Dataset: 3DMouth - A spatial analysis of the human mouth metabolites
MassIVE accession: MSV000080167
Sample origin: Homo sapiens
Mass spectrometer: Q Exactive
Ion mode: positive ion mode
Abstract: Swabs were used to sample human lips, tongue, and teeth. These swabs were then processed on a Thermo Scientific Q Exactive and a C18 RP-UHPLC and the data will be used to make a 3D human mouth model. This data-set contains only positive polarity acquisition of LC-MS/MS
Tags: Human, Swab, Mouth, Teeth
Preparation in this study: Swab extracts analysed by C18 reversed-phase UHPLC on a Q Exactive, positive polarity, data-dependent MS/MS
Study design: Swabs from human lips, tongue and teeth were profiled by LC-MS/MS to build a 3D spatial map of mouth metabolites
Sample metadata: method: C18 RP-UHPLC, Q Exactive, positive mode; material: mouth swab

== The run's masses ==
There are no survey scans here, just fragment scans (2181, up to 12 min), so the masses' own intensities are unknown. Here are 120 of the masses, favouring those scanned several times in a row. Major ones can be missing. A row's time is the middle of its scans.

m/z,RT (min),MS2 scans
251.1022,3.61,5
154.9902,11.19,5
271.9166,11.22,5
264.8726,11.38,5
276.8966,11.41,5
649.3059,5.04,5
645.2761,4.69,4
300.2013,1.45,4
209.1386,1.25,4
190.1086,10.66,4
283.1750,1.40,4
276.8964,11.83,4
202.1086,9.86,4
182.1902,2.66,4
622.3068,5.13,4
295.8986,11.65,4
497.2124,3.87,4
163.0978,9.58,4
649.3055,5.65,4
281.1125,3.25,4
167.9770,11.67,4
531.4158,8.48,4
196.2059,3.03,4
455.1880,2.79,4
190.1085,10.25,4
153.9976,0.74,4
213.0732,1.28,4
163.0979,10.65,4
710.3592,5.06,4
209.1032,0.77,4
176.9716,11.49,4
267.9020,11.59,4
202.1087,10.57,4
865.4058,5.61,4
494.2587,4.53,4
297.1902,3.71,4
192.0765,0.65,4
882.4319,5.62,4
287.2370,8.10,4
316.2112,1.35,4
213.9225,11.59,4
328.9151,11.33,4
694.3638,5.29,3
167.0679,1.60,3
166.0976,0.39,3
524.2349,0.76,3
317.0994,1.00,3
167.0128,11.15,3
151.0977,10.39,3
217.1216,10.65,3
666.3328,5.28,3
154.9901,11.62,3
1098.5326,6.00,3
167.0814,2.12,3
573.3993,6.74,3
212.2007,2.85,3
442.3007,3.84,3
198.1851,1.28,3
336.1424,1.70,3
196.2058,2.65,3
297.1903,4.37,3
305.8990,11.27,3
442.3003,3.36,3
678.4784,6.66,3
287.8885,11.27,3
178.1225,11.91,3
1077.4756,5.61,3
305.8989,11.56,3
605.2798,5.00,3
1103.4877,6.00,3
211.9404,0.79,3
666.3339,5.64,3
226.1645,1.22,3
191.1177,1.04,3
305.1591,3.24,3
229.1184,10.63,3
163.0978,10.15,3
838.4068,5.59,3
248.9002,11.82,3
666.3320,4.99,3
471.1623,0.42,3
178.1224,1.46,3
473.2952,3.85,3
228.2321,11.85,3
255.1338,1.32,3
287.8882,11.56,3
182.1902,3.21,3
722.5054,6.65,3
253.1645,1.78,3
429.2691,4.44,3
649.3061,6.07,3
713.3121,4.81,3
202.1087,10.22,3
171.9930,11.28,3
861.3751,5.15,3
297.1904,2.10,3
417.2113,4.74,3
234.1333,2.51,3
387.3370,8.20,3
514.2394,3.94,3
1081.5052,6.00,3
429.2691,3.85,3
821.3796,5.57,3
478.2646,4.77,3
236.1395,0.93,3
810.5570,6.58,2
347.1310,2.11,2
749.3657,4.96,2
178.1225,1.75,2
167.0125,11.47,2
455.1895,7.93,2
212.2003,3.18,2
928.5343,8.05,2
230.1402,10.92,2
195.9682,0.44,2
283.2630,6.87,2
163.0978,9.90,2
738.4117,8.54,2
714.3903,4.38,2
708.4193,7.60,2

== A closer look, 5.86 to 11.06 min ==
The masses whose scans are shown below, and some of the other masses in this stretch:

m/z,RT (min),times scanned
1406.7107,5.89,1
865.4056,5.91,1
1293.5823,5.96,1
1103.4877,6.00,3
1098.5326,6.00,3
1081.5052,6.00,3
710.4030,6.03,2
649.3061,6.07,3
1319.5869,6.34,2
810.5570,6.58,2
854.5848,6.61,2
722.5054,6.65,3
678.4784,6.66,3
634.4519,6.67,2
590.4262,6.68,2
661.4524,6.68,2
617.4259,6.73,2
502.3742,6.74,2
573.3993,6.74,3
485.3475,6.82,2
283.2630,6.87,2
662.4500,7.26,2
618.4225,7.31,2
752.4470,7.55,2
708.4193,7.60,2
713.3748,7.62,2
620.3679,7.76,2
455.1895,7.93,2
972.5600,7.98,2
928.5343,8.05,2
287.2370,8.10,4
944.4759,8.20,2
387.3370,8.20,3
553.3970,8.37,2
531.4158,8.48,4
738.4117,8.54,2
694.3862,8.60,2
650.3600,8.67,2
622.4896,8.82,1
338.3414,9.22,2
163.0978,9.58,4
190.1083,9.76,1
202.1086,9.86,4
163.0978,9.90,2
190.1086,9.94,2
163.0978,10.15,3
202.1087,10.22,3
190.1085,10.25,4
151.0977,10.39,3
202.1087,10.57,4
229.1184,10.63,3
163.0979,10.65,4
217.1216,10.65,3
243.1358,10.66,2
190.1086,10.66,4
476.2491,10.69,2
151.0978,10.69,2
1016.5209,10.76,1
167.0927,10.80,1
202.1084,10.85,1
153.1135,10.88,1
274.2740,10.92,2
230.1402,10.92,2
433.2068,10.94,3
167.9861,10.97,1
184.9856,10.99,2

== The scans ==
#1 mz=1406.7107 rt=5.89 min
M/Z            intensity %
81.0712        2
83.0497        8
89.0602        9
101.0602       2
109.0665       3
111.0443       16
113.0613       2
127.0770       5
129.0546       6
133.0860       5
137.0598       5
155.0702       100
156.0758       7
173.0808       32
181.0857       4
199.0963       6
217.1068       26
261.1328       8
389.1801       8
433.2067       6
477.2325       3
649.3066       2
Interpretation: By mass alone: 111.0443 C6H7O2+, 89.0602 C4H9O2+, 83.0497 C5H7O+. No confident formula. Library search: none.

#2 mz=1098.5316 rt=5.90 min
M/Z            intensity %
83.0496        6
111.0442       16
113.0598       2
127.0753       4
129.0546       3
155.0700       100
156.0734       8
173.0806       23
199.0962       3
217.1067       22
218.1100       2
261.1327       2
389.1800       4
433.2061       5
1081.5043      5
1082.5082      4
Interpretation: C50H84NO25+; most likely C50H80O25 as [M+NH4]+. No structure assigned. Estimated probability 0.75.
Peak assignments: 83.0496 C5H7O+ | 111.0442 C6H7O2+ | 127.0753 C7H11O2+ | 173.0806 C8H13O4+ | 217.1067 C10H17O5+ | 389.1800 C18H29O9+ | 433.2061 C20H33O10+ | 1081.5043 C50H81O25+ (NH3 lost)

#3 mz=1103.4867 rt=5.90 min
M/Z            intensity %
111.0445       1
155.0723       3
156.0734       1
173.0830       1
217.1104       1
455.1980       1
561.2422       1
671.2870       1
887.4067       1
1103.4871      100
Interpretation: Appears at about the same time as scan 2, and together they fit one molecule, C50H80O25, as [M+NH4]+ there and [M+Na]+ here. Going by this scan only: Tentative composition C52H79O25+. A better scan would help confirm this.

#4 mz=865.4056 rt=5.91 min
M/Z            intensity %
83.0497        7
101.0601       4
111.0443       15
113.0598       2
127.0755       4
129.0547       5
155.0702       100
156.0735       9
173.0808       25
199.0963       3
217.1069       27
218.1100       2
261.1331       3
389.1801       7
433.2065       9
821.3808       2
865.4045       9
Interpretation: Tentative composition C40H65O20+. Estimated probability 0.81.
Peak assignments: 83.0497 C5H7O+ | 111.0443 C6H7O2+ | 127.0755 C7H11O2+ | 129.0547 C6H9O3+ | 173.0808 C8H13O4+ | 217.1069 C10H17O5+ | 389.1801 C18H29O9+ | 433.2065 C20H33O10+ | 865.4045 precursor

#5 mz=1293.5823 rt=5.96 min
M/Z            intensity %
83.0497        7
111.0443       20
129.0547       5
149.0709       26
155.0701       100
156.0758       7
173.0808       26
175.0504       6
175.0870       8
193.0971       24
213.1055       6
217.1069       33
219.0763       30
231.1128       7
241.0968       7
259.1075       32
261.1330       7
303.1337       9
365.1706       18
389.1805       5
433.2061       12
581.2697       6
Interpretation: By mass alone: 129.0547 C6H9O3+, 111.0443 C6H7O2+, 83.0497 C5H7O+. No confident formula. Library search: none.

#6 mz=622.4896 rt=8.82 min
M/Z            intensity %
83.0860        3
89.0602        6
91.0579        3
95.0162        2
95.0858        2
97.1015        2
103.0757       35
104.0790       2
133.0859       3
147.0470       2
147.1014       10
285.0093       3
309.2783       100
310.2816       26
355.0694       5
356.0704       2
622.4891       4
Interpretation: C33H68NO9+; most likely C33H64O9 as [M+NH4]+. No structure assigned. Estimated probability 0.99. Class: Fatty Acyls.
Peak assignments: 103.0757 C5H11O2+ | 147.1014 C7H15O3+ | 309.2783 C20H37O2+ | 622.4891 precursor
Possible structures for C33H64O9 [M+NH4]+ (probability): 0.17 CCCCCCCCC=CCCCCCCCC(=O)OCCOCCOCCOCCOCCOCCOCCOC (in silico) | 0.83 not listed

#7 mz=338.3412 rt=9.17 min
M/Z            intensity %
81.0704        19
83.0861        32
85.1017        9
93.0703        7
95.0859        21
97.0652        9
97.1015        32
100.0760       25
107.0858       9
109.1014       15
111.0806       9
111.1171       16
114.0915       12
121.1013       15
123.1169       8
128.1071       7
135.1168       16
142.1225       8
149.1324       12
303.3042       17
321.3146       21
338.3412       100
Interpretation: C22H44NO+; most likely C22H43NO as [M+H]+. No structure assigned. Estimated probability 0.96. Class: Fatty Acyls.
Peak assignments: 81.0704 C6H9+ | 83.0861 C6H11+ | 85.1017 C6H13+ | 93.0703 C7H9+ | 95.0859 C7H11+ | 97.0652 C6H9O+ | 97.1015 C7H13+ | 100.0760 C5H10NO+ | 107.0858 C8H11+ | 109.1014 C8H13+ | 111.0806 C7H11O+ | 111.1171 C8H15+ | 114.0915 C6H12NO+ | 121.1013 C9H13+ | 123.1169 C9H15+ | 128.1071 C7H14NO+ | 135.1168 C10H15+ | 142.1225 C8H16NO+ | 149.1324 C11H17+ | 303.3042 C22H39+ (H2O + NH3 lost) | 321.3146 C22H41O+ (NH3 lost) | 338.3412 precursor

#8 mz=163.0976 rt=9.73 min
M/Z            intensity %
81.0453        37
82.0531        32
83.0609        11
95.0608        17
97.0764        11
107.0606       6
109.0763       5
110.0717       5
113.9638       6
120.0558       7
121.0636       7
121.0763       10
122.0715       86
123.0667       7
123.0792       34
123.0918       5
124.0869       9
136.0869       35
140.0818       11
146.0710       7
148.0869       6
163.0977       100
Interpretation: Ion formula C8H11N4+; adduct and structure open. Estimated probability 1.00.
Peak assignments: 81.0453 C4H5N2+ (C4H6N2 lost) | 83.0609 C4H7N2+ (C4H4N2 lost) | 95.0608 C5H7N2+ (C3H4N2 lost) | 97.0764 C5H9N2+ (C3H2N2 lost) | 107.0606 C6H7N2+ (C2H4N2 lost) | 109.0763 C6H9N2+ (C2H2N2 lost) | 110.0717 C5H8N3+ (C3H3N lost) | 120.0558 C6H6N3+ (C2H5N lost) | 121.0763 C7H9N2+ (CH2N2 lost) | 122.0715 C6H8N3+ (C2H3N lost) | 123.0667 C5H7N4+ (C3H4 lost) | 123.0792 C6H9N3+• | 123.0918 C7H11N2+ (CN2 lost) | 124.0869 C6H10N3+ (C2HN lost) | 136.0869 C7H10N3+ (HCN lost) | 146.0710 C8H8N3+ (NH3 lost) | 163.0977 precursor

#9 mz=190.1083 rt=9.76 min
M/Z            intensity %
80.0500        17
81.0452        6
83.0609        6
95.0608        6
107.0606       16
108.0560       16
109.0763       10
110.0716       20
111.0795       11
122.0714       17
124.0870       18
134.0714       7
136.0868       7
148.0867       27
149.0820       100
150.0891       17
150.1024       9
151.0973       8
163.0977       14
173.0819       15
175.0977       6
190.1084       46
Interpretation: Ion formula C9H12N5+; adduct and structure open. Estimated probability 0.97.
Peak assignments: 80.0500 C5H6N+ | 81.0452 C4H5N2+ | 83.0609 C4H7N2+ | 95.0608 C5H7N2+ (C4H5N3 lost) | 107.0606 C6H7N2+ (C3H5N3 lost) | 108.0560 C5H6N3+ (C4H6N2 lost) | 109.0763 C6H9N2+ (C3H3N3 lost) | 110.0716 C5H8N3+ (C4H4N2 lost) | 122.0714 C6H8N3+ (C3H4N2 lost) | 124.0870 C6H10N3+ (C3H2N2 lost) | 134.0714 C7H8N3+ (C2H4N2 lost) | 136.0868 C7H10N3+ (C2H2N2 lost) | 148.0867 C8H10N3+ (CH2N2 lost) | 149.0820 C7H9N4+ (C2H3N lost) | 150.1024 C8H12N3+ (CN2 lost) | 151.0973 C7H11N4+ (C2HN lost) | 163.0977 C8H11N4+ (HCN lost) | 173.0819 C9H9N4+ (NH3 lost) | 190.1084 precursor

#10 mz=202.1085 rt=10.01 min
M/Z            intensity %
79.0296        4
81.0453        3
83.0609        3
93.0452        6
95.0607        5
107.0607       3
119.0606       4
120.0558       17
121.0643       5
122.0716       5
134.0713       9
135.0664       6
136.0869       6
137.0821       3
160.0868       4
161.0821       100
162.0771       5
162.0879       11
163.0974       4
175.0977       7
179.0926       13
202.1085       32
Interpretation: Ion formula C10H12N5+; adduct and structure open. Estimated probability 0.99.
Peak assignments: 93.0452 C5H5N2+ | 95.0607 C5H7N2+ | 120.0558 C6H6N3+ (C4H6N2 lost) | 122.0716 C6H8N3+ (C4H4N2 lost) | 134.0713 C7H8N3+ (C3H4N2 lost) | 135.0664 C6H7N4+ (C4H5N lost) | 136.0869 C7H10N3+ (C3H2N2 lost) | 160.0868 C9H10N3+ (CH2N2 lost) | 161.0821 C8H9N4+ (C2H3N lost) | 162.0771 C7H8N5+ (C3H4 lost) | 163.0974 C8H11N4+ (C2HN lost) | 175.0977 C9H11N4+ (HCN lost) | 202.1085 precursor

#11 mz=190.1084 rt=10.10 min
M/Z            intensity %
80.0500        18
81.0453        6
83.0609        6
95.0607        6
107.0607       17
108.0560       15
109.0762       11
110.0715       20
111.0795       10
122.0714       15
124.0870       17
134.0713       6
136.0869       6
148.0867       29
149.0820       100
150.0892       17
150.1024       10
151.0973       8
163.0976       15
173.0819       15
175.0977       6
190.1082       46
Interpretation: Ion formula C9H12N5+; adduct and structure open. Estimated probability 0.97.
Peak assignments: 80.0500 C5H6N+ | 81.0453 C4H5N2+ | 83.0609 C4H7N2+ | 95.0607 C5H7N2+ (C4H5N3 lost) | 107.0607 C6H7N2+ (C3H5N3 lost) | 108.0560 C5H6N3+ (C4H6N2 lost) | 109.0762 C6H9N2+ (C3H3N3 lost) | 110.0715 C5H8N3+ (C4H4N2 lost) | 122.0714 C6H8N3+ (C3H4N2 lost) | 124.0870 C6H10N3+ (C3H2N2 lost) | 134.0713 C7H8N3+ (C2H4N2 lost) | 136.0869 C7H10N3+ (C2H2N2 lost) | 148.0867 C8H10N3+ (CH2N2 lost) | 149.0820 C7H9N4+ (C2H3N lost) | 150.1024 C8H12N3+ (CN2 lost) | 151.0973 C7H11N4+ (C2HN lost) | 163.0976 C8H11N4+ (HCN lost) | 173.0819 C9H9N4+ (NH3 lost) | 190.1082 precursor

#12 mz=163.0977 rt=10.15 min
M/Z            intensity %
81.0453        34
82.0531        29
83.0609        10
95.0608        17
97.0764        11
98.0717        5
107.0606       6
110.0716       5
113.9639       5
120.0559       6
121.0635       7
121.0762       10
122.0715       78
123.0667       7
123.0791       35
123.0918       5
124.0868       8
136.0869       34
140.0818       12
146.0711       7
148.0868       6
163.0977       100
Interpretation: Ion formula C8H11N4+; adduct and structure open. Estimated probability 1.00.
Peak assignments: 81.0453 C4H5N2+ (C4H6N2 lost) | 83.0609 C4H7N2+ (C4H4N2 lost) | 95.0608 C5H7N2+ (C3H4N2 lost) | 97.0764 C5H9N2+ (C3H2N2 lost) | 98.0717 C4H8N3+ (C4H3N lost) | 107.0606 C6H7N2+ (C2H4N2 lost) | 110.0716 C5H8N3+ (C3H3N lost) | 120.0559 C6H6N3+ (C2H5N lost) | 121.0762 C7H9N2+ (CH2N2 lost) | 122.0715 C6H8N3+ (C2H3N lost) | 123.0667 C5H7N4+ (C3H4 lost) | 123.0791 C6H9N3+• | 123.0918 C7H11N2+ (CN2 lost) | 124.0868 C6H10N3+ (C2HN lost) | 136.0869 C7H10N3+ (HCN lost) | 146.0711 C8H8N3+ (NH3 lost) | 163.0977 precursor

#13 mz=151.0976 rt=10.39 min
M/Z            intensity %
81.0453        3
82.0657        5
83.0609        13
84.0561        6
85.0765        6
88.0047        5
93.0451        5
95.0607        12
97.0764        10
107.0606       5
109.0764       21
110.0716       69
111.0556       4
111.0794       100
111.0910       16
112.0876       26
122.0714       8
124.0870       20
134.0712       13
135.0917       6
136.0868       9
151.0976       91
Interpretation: Ion formula C7H11N4+; adduct and structure open. Estimated probability 0.99.
Peak assignments: 82.0657 C5H8N+ (C2H3N3 lost) | 83.0609 C4H7N2+ (C3H4N2 lost) | 84.0561 C3H6N3+ (C4H5N lost) | 85.0765 C4H9N2+ (C3H2N2 lost) | 93.0451 C5H5N2+ (C2H6N2 lost) | 95.0607 C5H7N2+ (C2H4N2 lost) | 97.0764 C5H9N2+ (C2H2N2 lost) | 107.0606 C6H7N2+ (CH4N2 lost) | 109.0764 C6H9N2+ (CH2N2 lost) | 110.0716 C5H8N3+ (C2H3N lost) | 111.0910 C6H11N2+ (CN2 lost) | 112.0876 C5H10N3+ (C2HN lost) | 122.0714 C6H8N3+ (CH3N lost) | 124.0870 C6H10N3+ (HCN lost) | 134.0712 C7H8N3+ (NH3 lost) | 151.0976 precursor

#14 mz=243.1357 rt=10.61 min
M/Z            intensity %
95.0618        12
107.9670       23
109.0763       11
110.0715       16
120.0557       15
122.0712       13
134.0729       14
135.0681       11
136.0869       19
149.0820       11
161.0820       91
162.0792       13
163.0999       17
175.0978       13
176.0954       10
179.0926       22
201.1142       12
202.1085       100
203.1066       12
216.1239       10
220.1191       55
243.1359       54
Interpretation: Ion formula C12H15N6+; adduct and structure open. This ion alone may not settle the call. Estimated probability 0.97.
Peak assignments: 109.0763 C6H9N2+ | 110.0715 C5H8N3+ | 120.0557 C6H6N3+ | 122.0712 C6H8N3+ | 136.0869 C7H10N3+ | 149.0820 C7H9N4+ (C5H6N2 lost) | 161.0820 C8H9N4+ (C4H6N2 lost) | 175.0978 C9H11N4+ (C3H4N2 lost) | 201.1142 C11H13N4+ (CH2N2 lost) | 202.1085 C10H12N5+ (C2H3N lost) | 216.1239 C11H14N5+ (HCN lost) | 243.1359 precursor

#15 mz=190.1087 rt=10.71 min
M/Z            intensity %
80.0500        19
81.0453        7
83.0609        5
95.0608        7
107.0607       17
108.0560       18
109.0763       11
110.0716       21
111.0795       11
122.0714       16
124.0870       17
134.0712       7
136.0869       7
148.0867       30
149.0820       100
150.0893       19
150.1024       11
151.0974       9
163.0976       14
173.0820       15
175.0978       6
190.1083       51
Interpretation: Ion formula C9H12N5+; adduct and structure open. Estimated probability 0.97.
Peak assignments: 80.0500 C5H6N+ | 81.0453 C4H5N2+ | 83.0609 C4H7N2+ | 95.0608 C5H7N2+ (C4H5N3 lost) | 107.0607 C6H7N2+ (C3H5N3 lost) | 108.0560 C5H6N3+ (C4H6N2 lost) | 109.0763 C6H9N2+ (C3H3N3 lost) | 110.0716 C5H8N3+ (C4H4N2 lost) | 122.0714 C6H8N3+ (C3H4N2 lost) | 124.0870 C6H10N3+ (C3H2N2 lost) | 134.0712 C7H8N3+ (C2H4N2 lost) | 136.0869 C7H10N3+ (C2H2N2 lost) | 148.0867 C8H10N3+ (CH2N2 lost) | 149.0820 C7H9N4+ (C2H3N lost) | 150.1024 C8H12N3+ (CN2 lost) | 151.0974 C7H11N4+ (C2HN lost) | 163.0976 C8H11N4+ (HCN lost) | 173.0820 C9H9N4+ (NH3 lost) | 190.1083 precursor

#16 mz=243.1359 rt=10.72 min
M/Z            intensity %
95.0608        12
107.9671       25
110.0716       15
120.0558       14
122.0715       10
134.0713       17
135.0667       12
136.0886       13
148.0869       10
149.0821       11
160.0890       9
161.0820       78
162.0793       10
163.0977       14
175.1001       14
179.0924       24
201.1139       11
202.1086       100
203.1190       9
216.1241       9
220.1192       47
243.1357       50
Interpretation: Ion formula C12H15N6+; adduct and structure open. This ion alone may not settle the call. Estimated probability 0.96.
Peak assignments: 95.0608 C5H7N2+ | 110.0716 C5H8N3+ | 120.0558 C6H6N3+ | 122.0715 C6H8N3+ | 134.0713 C7H8N3+ | 135.0667 C6H7N4+ | 148.0869 C8H10N3+ (C4H5N3 lost) | 149.0821 C7H9N4+ (C5H6N2 lost) | 161.0820 C8H9N4+ (C4H6N2 lost) | 163.0977 C8H11N4+ (C4H4N2 lost) | 201.1139 C11H13N4+ (CH2N2 lost) | 202.1086 C10H12N5+ (C2H3N lost) | 216.1241 C11H14N5+ (HCN lost) | 243.1357 precursor

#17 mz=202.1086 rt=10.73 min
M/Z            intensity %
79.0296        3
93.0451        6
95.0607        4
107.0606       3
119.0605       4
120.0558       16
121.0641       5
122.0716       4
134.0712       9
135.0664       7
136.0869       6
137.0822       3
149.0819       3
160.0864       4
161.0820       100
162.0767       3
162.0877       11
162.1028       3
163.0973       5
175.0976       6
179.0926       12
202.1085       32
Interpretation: Ion formula C10H12N5+; adduct and structure open. Estimated probability 0.99.
Peak assignments: 93.0451 C5H5N2+ | 95.0607 C5H7N2+ | 120.0558 C6H6N3+ (C4H6N2 lost) | 122.0716 C6H8N3+ (C4H4N2 lost) | 134.0712 C7H8N3+ (C3H4N2 lost) | 135.0664 C6H7N4+ (C4H5N lost) | 136.0869 C7H10N3+ (C3H2N2 lost) | 161.0820 C8H9N4+ (C2H3N lost) | 163.0973 C8H11N4+ (C2HN lost) | 175.0976 C9H11N4+ (HCN lost) | 202.1085 precursor

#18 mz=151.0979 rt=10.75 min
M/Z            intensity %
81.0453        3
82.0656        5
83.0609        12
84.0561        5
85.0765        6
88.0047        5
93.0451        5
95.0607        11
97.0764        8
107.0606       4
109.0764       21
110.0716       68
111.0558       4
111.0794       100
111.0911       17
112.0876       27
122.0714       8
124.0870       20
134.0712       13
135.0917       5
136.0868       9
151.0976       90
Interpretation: Ion formula C7H11N4+; adduct and structure open. Estimated probability 0.99.
Peak assignments: 82.0656 C5H8N+ (C2H3N3 lost) | 83.0609 C4H7N2+ (C3H4N2 lost) | 84.0561 C3H6N3+ (C4H5N lost) | 85.0765 C4H9N2+ (C3H2N2 lost) | 93.0451 C5H5N2+ (C2H6N2 lost) | 95.0607 C5H7N2+ (C2H4N2 lost) | 97.0764 C5H9N2+ (C2H2N2 lost) | 107.0606 C6H7N2+ (CH4N2 lost) | 109.0764 C6H9N2+ (CH2N2 lost) | 110.0716 C5H8N3+ (C2H3N lost) | 111.0911 C6H11N2+ (CN2 lost) | 112.0876 C5H10N3+ (C2HN lost) | 122.0714 C6H8N3+ (CH3N lost) | 124.0870 C6H10N3+ (HCN lost) | 134.0712 C7H8N3+ (NH3 lost) | 151.0976 precursor

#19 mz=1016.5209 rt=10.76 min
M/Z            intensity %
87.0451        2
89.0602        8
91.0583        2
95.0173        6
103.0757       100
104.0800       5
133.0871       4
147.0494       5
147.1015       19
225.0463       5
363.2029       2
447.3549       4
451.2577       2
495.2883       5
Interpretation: By mass alone: 103.0757 C5H11O2+, 89.0602 C4H9O2+. No confident formula. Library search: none.

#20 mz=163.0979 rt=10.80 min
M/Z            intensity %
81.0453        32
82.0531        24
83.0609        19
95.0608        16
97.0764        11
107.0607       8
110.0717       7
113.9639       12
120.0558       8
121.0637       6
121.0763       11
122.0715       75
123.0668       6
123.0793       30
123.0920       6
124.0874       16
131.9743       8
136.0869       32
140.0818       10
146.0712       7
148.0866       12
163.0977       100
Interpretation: Ion formula C8H11N4+; adduct and structure open. Estimated probability 1.00.
Peak assignments: 81.0453 C4H5N2+ (C4H6N2 lost) | 83.0609 C4H7N2+ (C4H4N2 lost) | 95.0608 C5H7N2+ (C3H4N2 lost) | 97.0764 C5H9N2+ (C3H2N2 lost) | 107.0607 C6H7N2+ (C2H4N2 lost) | 110.0717 C5H8N3+ (C3H3N lost) | 120.0558 C6H6N3+ (C2H5N lost) | 121.0763 C7H9N2+ (CH2N2 lost) | 122.0715 C6H8N3+ (C2H3N lost) | 123.0668 C5H7N4+ (C3H4 lost) | 123.0793 C6H9N3+• | 123.0920 C7H11N2+ (CN2 lost) | 124.0874 C6H10N3+ (C2HN lost) | 136.0869 C7H10N3+ (HCN lost) | 146.0712 C8H8N3+ (NH3 lost) | 163.0977 precursor

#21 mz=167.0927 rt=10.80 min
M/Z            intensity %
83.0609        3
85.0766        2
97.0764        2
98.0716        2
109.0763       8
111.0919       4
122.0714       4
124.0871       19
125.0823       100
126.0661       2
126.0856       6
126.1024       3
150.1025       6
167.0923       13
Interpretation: C7H11N4O+; most likely C7H10N4O as [M+H]+. No structure assigned. Estimated probability 0.95. Class: Organonitrogen compounds.
Peak assignments: 109.0763 C6H9N2+ (CH2N2O lost) | 111.0919 C6H11N2+ (CN2O lost) | 124.0871 C6H10N3+ (HNCO lost) | 125.0823 C5H9N4+ (C2H2O lost) | 167.0923 precursor
Possible structures for C7H10N4O [M+H]+ (probability): 0.06 CC(=O)Nc1nc(C)nc(C)n1 (in silico) | 0.05 CC(=O)Nc1nnc(C)c(C)n1 (in silico) | 0.04 N-[6-(methylamino)pyrimidin-4-yl]acetamide, CNc1cc(NC(C)=O)ncn1 | 0.85 not listed

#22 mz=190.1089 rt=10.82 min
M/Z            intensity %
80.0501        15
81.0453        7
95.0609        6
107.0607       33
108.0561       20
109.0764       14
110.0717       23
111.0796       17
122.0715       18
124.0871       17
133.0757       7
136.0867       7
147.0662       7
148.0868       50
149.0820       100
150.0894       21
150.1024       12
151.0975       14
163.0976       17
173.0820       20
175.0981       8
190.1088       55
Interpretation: Ion formula C9H12N5+; adduct and structure open. Estimated probability 0.99.
Peak assignments: 80.0501 C5H6N+ | 81.0453 C4H5N2+ | 95.0609 C5H7N2+ (C4H5N3 lost) | 107.0607 C6H7N2+ (C3H5N3 lost) | 108.0561 C5H6N3+ (C4H6N2 lost) | 109.0764 C6H9N2+ (C3H3N3 lost) | 110.0717 C5H8N3+ (C4H4N2 lost) | 122.0715 C6H8N3+ (C3H4N2 lost) | 124.0871 C6H10N3+ (C3H2N2 lost) | 136.0867 C7H10N3+ (C2H2N2 lost) | 147.0662 C7H7N4+ (C2H5N lost) | 148.0868 C8H10N3+ (CH2N2 lost) | 149.0820 C7H9N4+ (C2H3N lost) | 150.0894 C7H10N4+• | 150.1024 C8H12N3+ (CN2 lost) | 151.0975 C7H11N4+ (C2HN lost) | 163.0976 C8H11N4+ (HCN lost) | 173.0820 C9H9N4+ (NH3 lost) | 190.1088 precursor

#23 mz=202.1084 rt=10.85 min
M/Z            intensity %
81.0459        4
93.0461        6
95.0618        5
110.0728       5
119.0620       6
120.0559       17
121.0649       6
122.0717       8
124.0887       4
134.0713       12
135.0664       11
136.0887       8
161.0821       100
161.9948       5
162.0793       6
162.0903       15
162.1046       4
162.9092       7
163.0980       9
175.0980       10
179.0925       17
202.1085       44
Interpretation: Ion formula C10H12N5+; adduct and structure open. Estimated probability 0.99.
Peak assignments: 81.0459 C4H5N2+ | 120.0559 C6H6N3+ (C4H6N2 lost) | 122.0717 C6H8N3+ (C4H4N2 lost) | 134.0713 C7H8N3+ (C3H4N2 lost) | 135.0664 C6H7N4+ (C4H5N lost) | 161.0821 C8H9N4+ (C2H3N lost) | 162.0903 C8H10N4+• | 163.0980 C8H11N4+ (C2HN lost) | 175.0980 C9H11N4+ (HCN lost) | 202.1085 precursor

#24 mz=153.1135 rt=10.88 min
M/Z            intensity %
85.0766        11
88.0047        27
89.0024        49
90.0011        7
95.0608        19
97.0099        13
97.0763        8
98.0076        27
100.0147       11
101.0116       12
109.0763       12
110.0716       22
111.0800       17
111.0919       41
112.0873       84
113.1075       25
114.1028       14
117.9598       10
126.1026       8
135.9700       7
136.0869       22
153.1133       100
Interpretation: Ion formula C7H13N4+; adduct and structure open. Estimated probability 1.00.
Peak assignments: 85.0766 C4H9N2+ (C3H4N2 lost) | 95.0608 C5H7N2+ (C2H6N2 lost) | 97.0763 C5H9N2+ (C2H4N2 lost) | 109.0763 C6H9N2+ (CH4N2 lost) | 110.0716 C5H8N3+ (C2H5N lost) | 111.0919 C6H11N2+ (CH2N2 lost) | 112.0873 C5H10N3+ (C2H3N lost) | 113.1075 C6H13N2+ (CN2 lost) | 114.1028 C5H12N3+ (C2HN lost) | 126.1026 C6H12N3+ (HCN lost) | 136.0869 C7H10N3+ (NH3 lost) | 153.1133 precursor

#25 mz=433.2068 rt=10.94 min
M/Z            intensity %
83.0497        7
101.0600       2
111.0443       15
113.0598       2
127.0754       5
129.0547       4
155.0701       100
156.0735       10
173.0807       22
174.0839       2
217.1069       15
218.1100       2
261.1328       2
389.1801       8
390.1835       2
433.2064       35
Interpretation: Ion formula C20H33O10+; adduct and structure open. Estimated probability 0.94. Class: Carboxylic acids and derivatives.
Peak assignments: 83.0497 C5H7O+ | 111.0443 C6H7O2+ | 127.0754 C7H11O2+ | 129.0547 C6H9O3+ | 173.0807 C8H13O4+ | 217.1069 C10H17O5+ | 389.1801 C18H29O9+ (C2H4O lost) | 433.2064 precursor

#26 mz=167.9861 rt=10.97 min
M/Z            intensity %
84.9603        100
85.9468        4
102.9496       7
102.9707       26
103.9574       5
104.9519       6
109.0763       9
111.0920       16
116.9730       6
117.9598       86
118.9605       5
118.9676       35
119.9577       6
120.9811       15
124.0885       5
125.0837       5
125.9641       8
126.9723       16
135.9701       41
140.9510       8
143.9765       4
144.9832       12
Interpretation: Reads as inorganic or metal-containing ion. A better scan would help confirm this. Estimated probability 0.78.

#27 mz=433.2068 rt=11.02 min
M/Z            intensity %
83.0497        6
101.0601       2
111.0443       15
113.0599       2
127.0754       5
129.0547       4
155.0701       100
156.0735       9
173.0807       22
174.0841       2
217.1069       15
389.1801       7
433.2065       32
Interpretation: Ion formula C20H33O10+; adduct and structure open. Estimated probability 0.94. Class: Carboxylic acids and derivatives.
Peak assignments: 83.0497 C5H7O+ | 111.0443 C6H7O2+ | 127.0754 C7H11O2+ | 129.0547 C6H9O3+ | 173.0807 C8H13O4+ | 217.1069 C10H17O5+ | 389.1801 C18H29O9+ (C2H4O lost) | 433.2065 precursor

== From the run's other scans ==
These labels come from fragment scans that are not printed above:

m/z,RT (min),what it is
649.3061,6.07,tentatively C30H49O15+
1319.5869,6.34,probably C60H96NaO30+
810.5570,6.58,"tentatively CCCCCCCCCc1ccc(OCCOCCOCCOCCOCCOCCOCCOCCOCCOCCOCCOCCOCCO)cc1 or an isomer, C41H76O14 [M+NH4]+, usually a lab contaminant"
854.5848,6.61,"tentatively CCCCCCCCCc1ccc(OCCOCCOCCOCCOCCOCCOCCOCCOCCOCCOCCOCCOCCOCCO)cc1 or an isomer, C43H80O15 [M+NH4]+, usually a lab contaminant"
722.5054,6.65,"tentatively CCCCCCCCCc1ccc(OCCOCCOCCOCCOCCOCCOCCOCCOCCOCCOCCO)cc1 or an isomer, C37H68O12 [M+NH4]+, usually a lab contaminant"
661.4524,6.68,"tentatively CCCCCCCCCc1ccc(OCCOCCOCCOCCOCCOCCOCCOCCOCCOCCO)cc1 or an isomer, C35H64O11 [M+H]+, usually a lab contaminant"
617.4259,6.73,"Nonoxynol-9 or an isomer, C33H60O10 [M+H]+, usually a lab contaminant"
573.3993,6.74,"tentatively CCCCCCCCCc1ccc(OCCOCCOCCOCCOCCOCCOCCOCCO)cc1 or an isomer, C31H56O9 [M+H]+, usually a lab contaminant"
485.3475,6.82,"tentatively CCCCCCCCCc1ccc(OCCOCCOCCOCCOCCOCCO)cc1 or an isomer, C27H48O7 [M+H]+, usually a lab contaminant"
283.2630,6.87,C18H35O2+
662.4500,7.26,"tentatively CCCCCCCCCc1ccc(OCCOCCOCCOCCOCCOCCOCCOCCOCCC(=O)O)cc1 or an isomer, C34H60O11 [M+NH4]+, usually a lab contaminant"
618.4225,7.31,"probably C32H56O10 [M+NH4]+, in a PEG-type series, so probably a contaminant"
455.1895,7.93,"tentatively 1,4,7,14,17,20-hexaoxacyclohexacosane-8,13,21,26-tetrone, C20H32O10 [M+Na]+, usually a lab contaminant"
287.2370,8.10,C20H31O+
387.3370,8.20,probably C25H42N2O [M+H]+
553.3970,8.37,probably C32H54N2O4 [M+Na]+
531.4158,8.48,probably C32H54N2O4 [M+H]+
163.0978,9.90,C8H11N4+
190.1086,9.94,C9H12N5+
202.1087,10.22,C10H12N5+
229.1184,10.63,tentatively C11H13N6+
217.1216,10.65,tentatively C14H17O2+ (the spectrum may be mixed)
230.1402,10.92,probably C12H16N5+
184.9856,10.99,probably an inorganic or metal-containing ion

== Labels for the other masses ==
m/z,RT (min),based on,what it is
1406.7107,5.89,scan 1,unassigned
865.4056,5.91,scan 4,tentatively C40H65O20+
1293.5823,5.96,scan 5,unassigned
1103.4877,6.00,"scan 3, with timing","tentatively C52H79O25+, though it may just be [M+Na]+ of the molecule that gives 1098.5326 (C50H80O25)"
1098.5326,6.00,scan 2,probably C50H80O25 [M+NH4]+
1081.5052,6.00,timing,probably [M+H]+ of the molecule that gives 1098.5326 (C50H80O25)
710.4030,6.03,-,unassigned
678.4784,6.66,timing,"probably [M+NH4]+ of the molecule that gives 661.4524 (C35H64O11), usually a lab contaminant"
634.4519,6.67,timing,"probably [M+NH4]+ of the molecule that gives 617.4259 (Nonoxynol-9 or an isomer), usually a lab contaminant"
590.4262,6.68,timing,"probably [M+NH4]+ of the molecule that gives 573.3993 (tentatively CCCCCCCCCc1ccc(OCCOCCOCCOCCOCCOCCOCCOCCO)cc1 or an isomer), usually a lab contaminant"
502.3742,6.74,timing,"probably [M+NH4]+ of the molecule that gives 485.3475 (tentatively CCCCCCCCCc1ccc(OCCOCCOCCOCCOCCOCCO)cc1 or an isomer), usually a lab contaminant"
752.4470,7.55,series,"probably an ethoxylated polymer, one of a series with steps of C2H4O"
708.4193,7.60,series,"probably an ethoxylated polymer, one of a series with steps of C2H4O"
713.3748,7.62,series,"probably an ethoxylated polymer, one of a series with steps of C2H4O"
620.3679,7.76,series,"probably an ethoxylated polymer, one of a series with steps of C2H4O"
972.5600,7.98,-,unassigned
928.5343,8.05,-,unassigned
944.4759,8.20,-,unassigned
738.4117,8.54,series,"probably an ethoxylated polymer, one of a series with steps of C2H4O"
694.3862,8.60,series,"probably an ethoxylated polymer, one of a series with steps of C2H4O"
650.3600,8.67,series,"probably an ethoxylated polymer, one of a series with steps of C2H4O"
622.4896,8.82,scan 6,probably C33H64O9 [M+NH4]+
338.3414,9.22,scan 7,probably C22H43NO [M+H]+
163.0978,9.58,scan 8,C8H11N4+
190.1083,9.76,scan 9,C9H12N5+
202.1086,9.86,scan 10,C10H12N5+
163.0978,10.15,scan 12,C8H11N4+
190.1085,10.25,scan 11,C9H12N5+
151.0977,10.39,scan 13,C7H11N4+
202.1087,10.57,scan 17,C10H12N5+
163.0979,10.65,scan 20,C8H11N4+
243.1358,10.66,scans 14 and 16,probably C12H15N6+
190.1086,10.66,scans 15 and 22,C9H12N5+
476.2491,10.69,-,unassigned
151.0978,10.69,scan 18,C7H11N4+
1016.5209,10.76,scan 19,unassigned
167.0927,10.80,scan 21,probably C7H10N4O [M+H]+
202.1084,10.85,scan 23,C10H12N5+
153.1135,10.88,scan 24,C7H13N4+
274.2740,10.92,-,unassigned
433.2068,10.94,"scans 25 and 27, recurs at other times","C20H33O10+ (perhaps background, or a peak's tail)"
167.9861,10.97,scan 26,probably an inorganic or metal-containing ion

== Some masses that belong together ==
- At 6.00 min, 2 masses probably come from one molecule, C50H80O25: 1098.5326 [M+NH4]+ and 1081.5052 [M+H]+.
- At 6.68 min, 2 masses probably come from one molecule, tentatively CCCCCCCCCc1ccc(OCCOCCOCCOCCOCCOCCOCCOCCOCCOCCO)cc1 or an isomer (C35H64O11), usually a lab contaminant: 661.4524 [M+H]+ and 678.4784 [M+NH4]+.
- At 6.73 min, 2 masses probably come from one molecule, Nonoxynol-9 or an isomer (C33H60O10), usually a lab contaminant: 617.4259 [M+H]+ and 634.4519 [M+NH4]+.
- At 6.74 min, 2 masses probably come from one molecule, tentatively CCCCCCCCCc1ccc(OCCOCCOCCOCCOCCOCCOCCOCCO)cc1 or an isomer (C31H56O9), usually a lab contaminant: 573.3993 [M+H]+ and 590.4262 [M+NH4]+.
- At 6.82 min, 2 masses probably come from one molecule, tentatively CCCCCCCCCc1ccc(OCCOCCOCCOCCOCCOCCO)cc1 or an isomer (C27H48O7), usually a lab contaminant: 485.3475 [M+H]+ and 502.3742 [M+NH4]+.